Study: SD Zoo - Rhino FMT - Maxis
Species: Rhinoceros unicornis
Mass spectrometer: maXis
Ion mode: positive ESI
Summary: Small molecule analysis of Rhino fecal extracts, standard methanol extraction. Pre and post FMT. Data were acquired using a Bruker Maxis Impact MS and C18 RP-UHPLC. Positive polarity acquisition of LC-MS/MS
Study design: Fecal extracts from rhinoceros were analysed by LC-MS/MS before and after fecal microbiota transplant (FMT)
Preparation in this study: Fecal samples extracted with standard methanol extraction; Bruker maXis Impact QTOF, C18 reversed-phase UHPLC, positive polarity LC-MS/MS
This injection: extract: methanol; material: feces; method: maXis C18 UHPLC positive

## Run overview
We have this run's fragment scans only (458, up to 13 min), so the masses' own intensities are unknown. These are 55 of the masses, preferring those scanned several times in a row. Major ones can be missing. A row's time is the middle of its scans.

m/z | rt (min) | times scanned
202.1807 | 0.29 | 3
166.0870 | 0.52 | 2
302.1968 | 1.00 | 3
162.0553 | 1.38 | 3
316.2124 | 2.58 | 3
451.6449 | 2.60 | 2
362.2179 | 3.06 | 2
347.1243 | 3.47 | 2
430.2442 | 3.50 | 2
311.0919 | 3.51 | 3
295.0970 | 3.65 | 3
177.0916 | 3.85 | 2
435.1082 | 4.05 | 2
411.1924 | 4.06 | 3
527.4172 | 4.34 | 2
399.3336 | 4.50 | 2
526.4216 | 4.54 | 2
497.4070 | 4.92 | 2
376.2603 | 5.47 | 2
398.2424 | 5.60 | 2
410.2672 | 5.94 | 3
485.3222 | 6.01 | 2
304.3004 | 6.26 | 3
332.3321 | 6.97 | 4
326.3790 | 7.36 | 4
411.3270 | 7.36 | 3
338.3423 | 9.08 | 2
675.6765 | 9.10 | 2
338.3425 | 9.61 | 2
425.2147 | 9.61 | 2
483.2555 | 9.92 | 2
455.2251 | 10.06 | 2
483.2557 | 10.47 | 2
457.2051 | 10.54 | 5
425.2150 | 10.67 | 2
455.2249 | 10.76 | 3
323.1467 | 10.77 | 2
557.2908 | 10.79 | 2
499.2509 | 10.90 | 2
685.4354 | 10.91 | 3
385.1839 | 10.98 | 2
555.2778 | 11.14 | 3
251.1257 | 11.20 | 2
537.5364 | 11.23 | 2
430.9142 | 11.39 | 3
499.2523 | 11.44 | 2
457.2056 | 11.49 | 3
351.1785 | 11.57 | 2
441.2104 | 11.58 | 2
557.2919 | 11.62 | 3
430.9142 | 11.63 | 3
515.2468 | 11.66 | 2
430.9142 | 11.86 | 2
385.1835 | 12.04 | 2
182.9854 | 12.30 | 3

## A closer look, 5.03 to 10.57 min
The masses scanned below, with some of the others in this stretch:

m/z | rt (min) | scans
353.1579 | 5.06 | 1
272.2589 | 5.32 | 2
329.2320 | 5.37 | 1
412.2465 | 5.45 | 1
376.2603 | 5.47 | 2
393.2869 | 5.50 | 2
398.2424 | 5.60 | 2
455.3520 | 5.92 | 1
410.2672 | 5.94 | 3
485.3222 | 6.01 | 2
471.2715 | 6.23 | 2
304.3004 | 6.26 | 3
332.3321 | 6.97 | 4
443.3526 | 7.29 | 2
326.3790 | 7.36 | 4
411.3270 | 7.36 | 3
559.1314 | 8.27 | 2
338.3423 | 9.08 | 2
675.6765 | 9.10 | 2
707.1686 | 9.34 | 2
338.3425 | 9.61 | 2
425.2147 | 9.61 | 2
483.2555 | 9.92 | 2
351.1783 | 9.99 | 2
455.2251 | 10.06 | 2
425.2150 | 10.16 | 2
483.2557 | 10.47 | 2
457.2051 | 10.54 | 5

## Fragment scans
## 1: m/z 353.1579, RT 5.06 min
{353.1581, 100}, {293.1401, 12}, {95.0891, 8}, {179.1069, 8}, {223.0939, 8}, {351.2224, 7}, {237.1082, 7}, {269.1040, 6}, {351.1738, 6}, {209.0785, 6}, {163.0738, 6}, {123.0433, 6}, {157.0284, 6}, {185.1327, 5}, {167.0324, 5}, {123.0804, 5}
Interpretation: Ion formula probably C16H26NaO7+.
Peak formulas, by exact mass:
  m/z 123.0804 C8H11O+
  m/z 163.0738 C8H12NaO2+
  m/z 167.0324 C6H8NaO4+
  m/z 179.1069 C11H15O2+
  m/z 185.1327 C14H17+
  m/z 209.0785 C9H14NaO4+
  m/z 223.0939 C10H16NaO4+
  m/z 269.1040 C13H17O6+
  m/z 293.1401 C16H21O5+
  m/z 353.1581 C16H26NaO7+ precursor

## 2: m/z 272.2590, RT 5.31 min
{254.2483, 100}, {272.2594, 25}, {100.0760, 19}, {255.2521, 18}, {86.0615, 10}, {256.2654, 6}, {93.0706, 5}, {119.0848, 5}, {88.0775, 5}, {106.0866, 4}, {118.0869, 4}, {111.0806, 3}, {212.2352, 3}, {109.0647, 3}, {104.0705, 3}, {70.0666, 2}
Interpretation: Ion C16H34NO2+, likely [M+H]+ of C16H33NO2; structure open.
Peak formulas, by exact mass:
  m/z 93.0706 C7H9+
  m/z 100.0760 C5H10NO+
  m/z 106.0866 C4H12NO2+
  m/z 254.2483 C16H32NO+
  m/z 272.2594 C16H34NO2+ precursor
Chance of each structure for C16H33NO2 [M+H]+:
  CCCCCCCCCCCCN1CCOC(O)C1 (in silico) (0.11)
  other (0.89)

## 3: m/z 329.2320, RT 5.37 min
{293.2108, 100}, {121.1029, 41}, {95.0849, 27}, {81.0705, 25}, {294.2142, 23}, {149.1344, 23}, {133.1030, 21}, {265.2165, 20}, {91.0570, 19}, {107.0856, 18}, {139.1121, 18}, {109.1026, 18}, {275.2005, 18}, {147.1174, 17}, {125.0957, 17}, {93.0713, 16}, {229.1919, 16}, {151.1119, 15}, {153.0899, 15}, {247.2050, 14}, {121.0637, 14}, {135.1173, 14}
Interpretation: Mass differences fit 2 H2O to 293.2108, 3 H2O to 275.2005, CH2O2 + H2O to 265.2165. By mass alone: 147.1174 C11H15+, 135.1173 C10H15+, 107.0856 C8H11+, 81.0705 C6H9+.

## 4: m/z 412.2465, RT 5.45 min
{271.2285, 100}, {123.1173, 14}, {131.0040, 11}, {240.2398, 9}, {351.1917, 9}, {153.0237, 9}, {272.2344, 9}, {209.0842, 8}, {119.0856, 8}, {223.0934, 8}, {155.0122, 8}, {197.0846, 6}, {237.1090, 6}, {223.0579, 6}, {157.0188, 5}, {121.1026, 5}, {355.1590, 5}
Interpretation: LPE 13:0, C18H38NO7P, [M+H]+; lysophosphatidylethanolamine by its class-specific fragments. Branching and the place of the chain on the backbone are not determined.
Peak formulas, by exact mass:
  m/z 119.0856 C9H11+
  m/z 121.1026 C9H13+
  m/z 123.1173 C9H15+
  m/z 271.2285 C16H31O3+

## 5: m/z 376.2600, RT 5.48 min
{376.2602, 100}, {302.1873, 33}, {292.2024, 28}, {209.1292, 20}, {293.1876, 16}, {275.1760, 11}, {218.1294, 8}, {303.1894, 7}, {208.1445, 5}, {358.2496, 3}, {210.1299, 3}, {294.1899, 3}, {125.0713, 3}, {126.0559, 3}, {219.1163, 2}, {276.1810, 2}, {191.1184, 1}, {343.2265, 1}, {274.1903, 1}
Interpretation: Composition C21H34N3O3+; not identified further. Class: Benzene and substituted derivatives.
Peak formulas, by exact mass:
  m/z 125.0713 C6H9N2O+
  m/z 126.0559 C6H8NO2+
  m/z 191.1184 C11H15N2O+
  m/z 208.1445 C11H18N3O+
  m/z 209.1292 C11H17N2O2+
  m/z 218.1294 C12H16N3O+
  m/z 275.1760 C16H23N2O2+
  m/z 292.2024 C16H26N3O2+
  m/z 293.1876 C16H25N2O3+
  m/z 302.1873 C17H24N3O2+
  m/z 358.2496 C21H32N3O2+
  m/z 376.2602 C21H34N3O3+ precursor

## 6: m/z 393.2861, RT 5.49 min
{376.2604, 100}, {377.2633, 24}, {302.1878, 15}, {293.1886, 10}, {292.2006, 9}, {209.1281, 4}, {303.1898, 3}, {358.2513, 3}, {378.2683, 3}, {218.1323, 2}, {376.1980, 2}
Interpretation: [M+NH4]+ of C21H33N3O3; best candidate, uncertain: CC(C)(C)C(=O)Nc1cc(NC(=O)C(C)(C)C)cc(NC(=O)C(C)(C)C)c1. Class: Benzene and substituted derivatives.
Peak formulas, by exact mass:
  m/z 293.1886 C19H23N3+•
  m/z 302.1878 C19H26O3+•
  m/z 376.2604 C21H34N3O3+
Chance of each structure for C21H33N3O3 [M+NH4]+:
  CC(C)(C)C(=O)Nc1cc(NC(=O)C(C)(C)C)cc(NC(=O)C(C)(C)C)c1 (0.67)
  N-[3,5-bis(2-methylbutanoylamino)phenyl]-2-methylbutanamide, CCC(C)C(=O)Nc1cc(NC(=O)C(C)CC)cc(NC(=O)C(C)CC)c1 (0.05)
  other (0.28)

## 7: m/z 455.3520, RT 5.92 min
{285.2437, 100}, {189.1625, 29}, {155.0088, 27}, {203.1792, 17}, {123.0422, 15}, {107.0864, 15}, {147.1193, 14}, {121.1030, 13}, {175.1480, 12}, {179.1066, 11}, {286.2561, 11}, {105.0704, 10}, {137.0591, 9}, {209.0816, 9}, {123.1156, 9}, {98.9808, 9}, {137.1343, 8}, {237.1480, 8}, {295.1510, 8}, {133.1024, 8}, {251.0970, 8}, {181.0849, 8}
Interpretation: Composition C30H47O3+; not identified further. Class: Prenol lipids.
Peak formulas, by exact mass:
  m/z 105.0704 C8H9+
  m/z 107.0864 C8H11+
  m/z 133.1024 C10H13+
  m/z 175.1480 C13H19+
  m/z 179.1066 C11H15O2+
  m/z 203.1792 C15H23+
  m/z 285.2437 C17H33O3+
Chance of each structure for C30H48O4 [M+H-H2O]+:
  Hederagenin, CC1(C)CCC2(C(=O)O)CCC3(C)C(=CCC4C5(C)CCC(O)C(C)(CO)C5CCC43C)C2C1 (0.07)
  Echinocystic acid, CC1(C)CCC2(C(=O)O)C(O)CC3(C)C(=CCC4C5(C)CCC(O)C(C)(C)C5CCC43C)C2C1 (0.03)
  other (0.90)

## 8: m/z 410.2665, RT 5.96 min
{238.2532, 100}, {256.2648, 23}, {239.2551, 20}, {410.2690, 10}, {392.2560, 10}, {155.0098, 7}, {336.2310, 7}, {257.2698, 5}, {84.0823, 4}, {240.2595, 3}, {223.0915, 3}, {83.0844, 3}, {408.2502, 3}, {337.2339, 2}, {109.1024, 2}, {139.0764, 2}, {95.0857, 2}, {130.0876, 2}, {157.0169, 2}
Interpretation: Lipid LPE O-14:1 (C19H40NO6P, [M+H]+); chains and positions are not fixed.
Peak formulas, by exact mass:
  m/z 238.2532 C16H32N+
  m/z 256.2648 C16H34NO+
  m/z 336.2310 C16H35NO4P+
  m/z 392.2560 C19H39NO5P+
  m/z 410.2690 C19H41NO6P+ precursor

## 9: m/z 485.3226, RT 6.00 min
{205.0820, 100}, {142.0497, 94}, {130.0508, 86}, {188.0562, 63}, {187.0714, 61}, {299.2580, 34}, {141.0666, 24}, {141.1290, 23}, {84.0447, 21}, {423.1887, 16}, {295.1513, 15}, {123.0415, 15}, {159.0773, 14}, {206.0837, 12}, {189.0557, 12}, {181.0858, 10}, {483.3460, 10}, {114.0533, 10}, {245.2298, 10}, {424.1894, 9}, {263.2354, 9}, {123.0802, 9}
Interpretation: Ion C25H45N2O7+, likely [M+H]+ of C25H44N2O7; structure open. Class: Carboxylic acids and derivatives.
Peak formulas, by exact mass:
  m/z 84.0447 C4H6NO+
  m/z 123.0802 C8H11O+
  m/z 130.0508 C5H8NO3+
  m/z 141.0666 C6H9N2O2+
  m/z 142.0497 C6H8NO3+
  m/z 159.0773 C6H11N2O3+
  m/z 181.0858 C10H13O3+
  m/z 187.0714 C7H11N2O4+
  m/z 188.0562 C7H10NO5+
  m/z 189.0557 C11H9O3+
  m/z 205.0820 C7H13N2O5+
  m/z 295.1513 C11H23N2O7+
  m/z 299.2580 C18H35O3+

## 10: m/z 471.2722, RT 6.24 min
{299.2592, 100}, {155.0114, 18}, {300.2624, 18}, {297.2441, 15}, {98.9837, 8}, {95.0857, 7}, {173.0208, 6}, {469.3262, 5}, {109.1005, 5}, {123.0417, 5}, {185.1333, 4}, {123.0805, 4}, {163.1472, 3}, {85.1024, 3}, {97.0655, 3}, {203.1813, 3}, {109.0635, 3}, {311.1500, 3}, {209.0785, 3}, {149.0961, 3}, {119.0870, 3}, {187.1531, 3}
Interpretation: Lipid LPG 15:0 (C21H43O9P, [M+H]+); chains and positions are not fixed.
Peak formulas, by exact mass:
  m/z 95.0857 C7H11+
  m/z 98.9837 H4O4P+
  m/z 155.0114 C3H8O5P+
  m/z 173.0208 C3H10O6P+
  m/z 297.2441 C18H33O3+
  m/z 299.2592 C18H35O3+

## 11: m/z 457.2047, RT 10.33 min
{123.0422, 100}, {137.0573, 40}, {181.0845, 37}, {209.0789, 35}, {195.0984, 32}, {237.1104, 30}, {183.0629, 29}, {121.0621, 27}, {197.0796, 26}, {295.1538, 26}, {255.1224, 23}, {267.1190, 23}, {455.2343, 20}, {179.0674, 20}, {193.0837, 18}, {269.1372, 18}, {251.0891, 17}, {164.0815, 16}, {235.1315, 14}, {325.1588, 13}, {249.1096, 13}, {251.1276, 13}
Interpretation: Ion C20H34NaO10+, likely [M+Na]+ of C20H34O10; structure open. This scan alone may not settle the call.
Peak formulas, by exact mass:
  m/z 121.0621 C6H10NaO+
  m/z 137.0573 C6H10NaO2+
  m/z 181.0845 C8H14NaO3+
  m/z 183.0629 C7H12NaO4+
  m/z 193.0837 C9H14NaO3+
  m/z 197.0796 C8H14NaO4+
  m/z 209.0789 C9H14NaO4+
  m/z 235.1315 C12H20NaO3+
  m/z 249.1096 C12H18NaO4+
  m/z 251.0891 C11H16NaO5+
  m/z 251.1276 C14H19O4+
  m/z 269.1372 C12H22NaO5+
  m/z 295.1538 C14H24NaO5+

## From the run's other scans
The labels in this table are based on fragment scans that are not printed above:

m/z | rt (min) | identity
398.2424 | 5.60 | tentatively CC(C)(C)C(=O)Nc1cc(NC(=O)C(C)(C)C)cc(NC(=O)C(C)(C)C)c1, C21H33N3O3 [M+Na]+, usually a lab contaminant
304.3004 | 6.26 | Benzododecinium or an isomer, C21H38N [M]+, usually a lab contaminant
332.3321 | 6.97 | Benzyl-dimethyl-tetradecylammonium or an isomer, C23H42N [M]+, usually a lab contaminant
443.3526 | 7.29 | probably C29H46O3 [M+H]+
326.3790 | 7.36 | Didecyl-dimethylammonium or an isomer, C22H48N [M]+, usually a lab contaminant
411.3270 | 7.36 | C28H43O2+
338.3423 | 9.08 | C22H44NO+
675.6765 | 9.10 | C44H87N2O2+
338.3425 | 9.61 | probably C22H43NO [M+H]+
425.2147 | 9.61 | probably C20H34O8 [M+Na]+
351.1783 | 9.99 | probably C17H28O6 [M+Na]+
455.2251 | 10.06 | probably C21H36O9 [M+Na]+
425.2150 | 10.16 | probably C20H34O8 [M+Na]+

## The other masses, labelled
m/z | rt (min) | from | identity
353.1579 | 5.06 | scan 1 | tentatively C16H26NaO7+
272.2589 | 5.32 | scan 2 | probably C16H33NO2 [M+H]+
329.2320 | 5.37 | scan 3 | unknown
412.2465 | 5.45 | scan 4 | LPE 13:0, C18H38NO7P [M+H]+
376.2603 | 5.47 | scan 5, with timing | probably [M+H]+ of the molecule that gives 393.2869 (C21H33N3O3), usually a lab contaminant
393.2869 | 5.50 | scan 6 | tentatively CC(C)(C)C(=O)Nc1cc(NC(=O)C(C)(C)C)cc(NC(=O)C(C)(C)C)c1, C21H33N3O3 [M+NH4]+, usually a lab contaminant
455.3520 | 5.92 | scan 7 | C30H47O3+
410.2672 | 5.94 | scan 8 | LPE O-14:1, C19H40NO6P [M+H]+
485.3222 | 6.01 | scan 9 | probably C25H44N2O7 [M+H]+
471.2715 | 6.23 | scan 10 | LPG 15:0, C21H43O9P [M+H]+
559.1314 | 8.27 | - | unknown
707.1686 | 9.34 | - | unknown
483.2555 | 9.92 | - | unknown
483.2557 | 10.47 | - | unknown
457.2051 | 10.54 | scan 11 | probably C20H34O10 [M+Na]+

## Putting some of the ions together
- At 5.50 min, 2 masses probably come from one molecule, tentatively CC(C)(C)C(=O)Nc1cc(NC(=O)C(C)(C)C)cc(NC(=O)C(C)(C)C)c1 (C21H33N3O3), usually a lab contaminant: 393.2869 [M+NH4]+ and 376.2603 [M+H]+.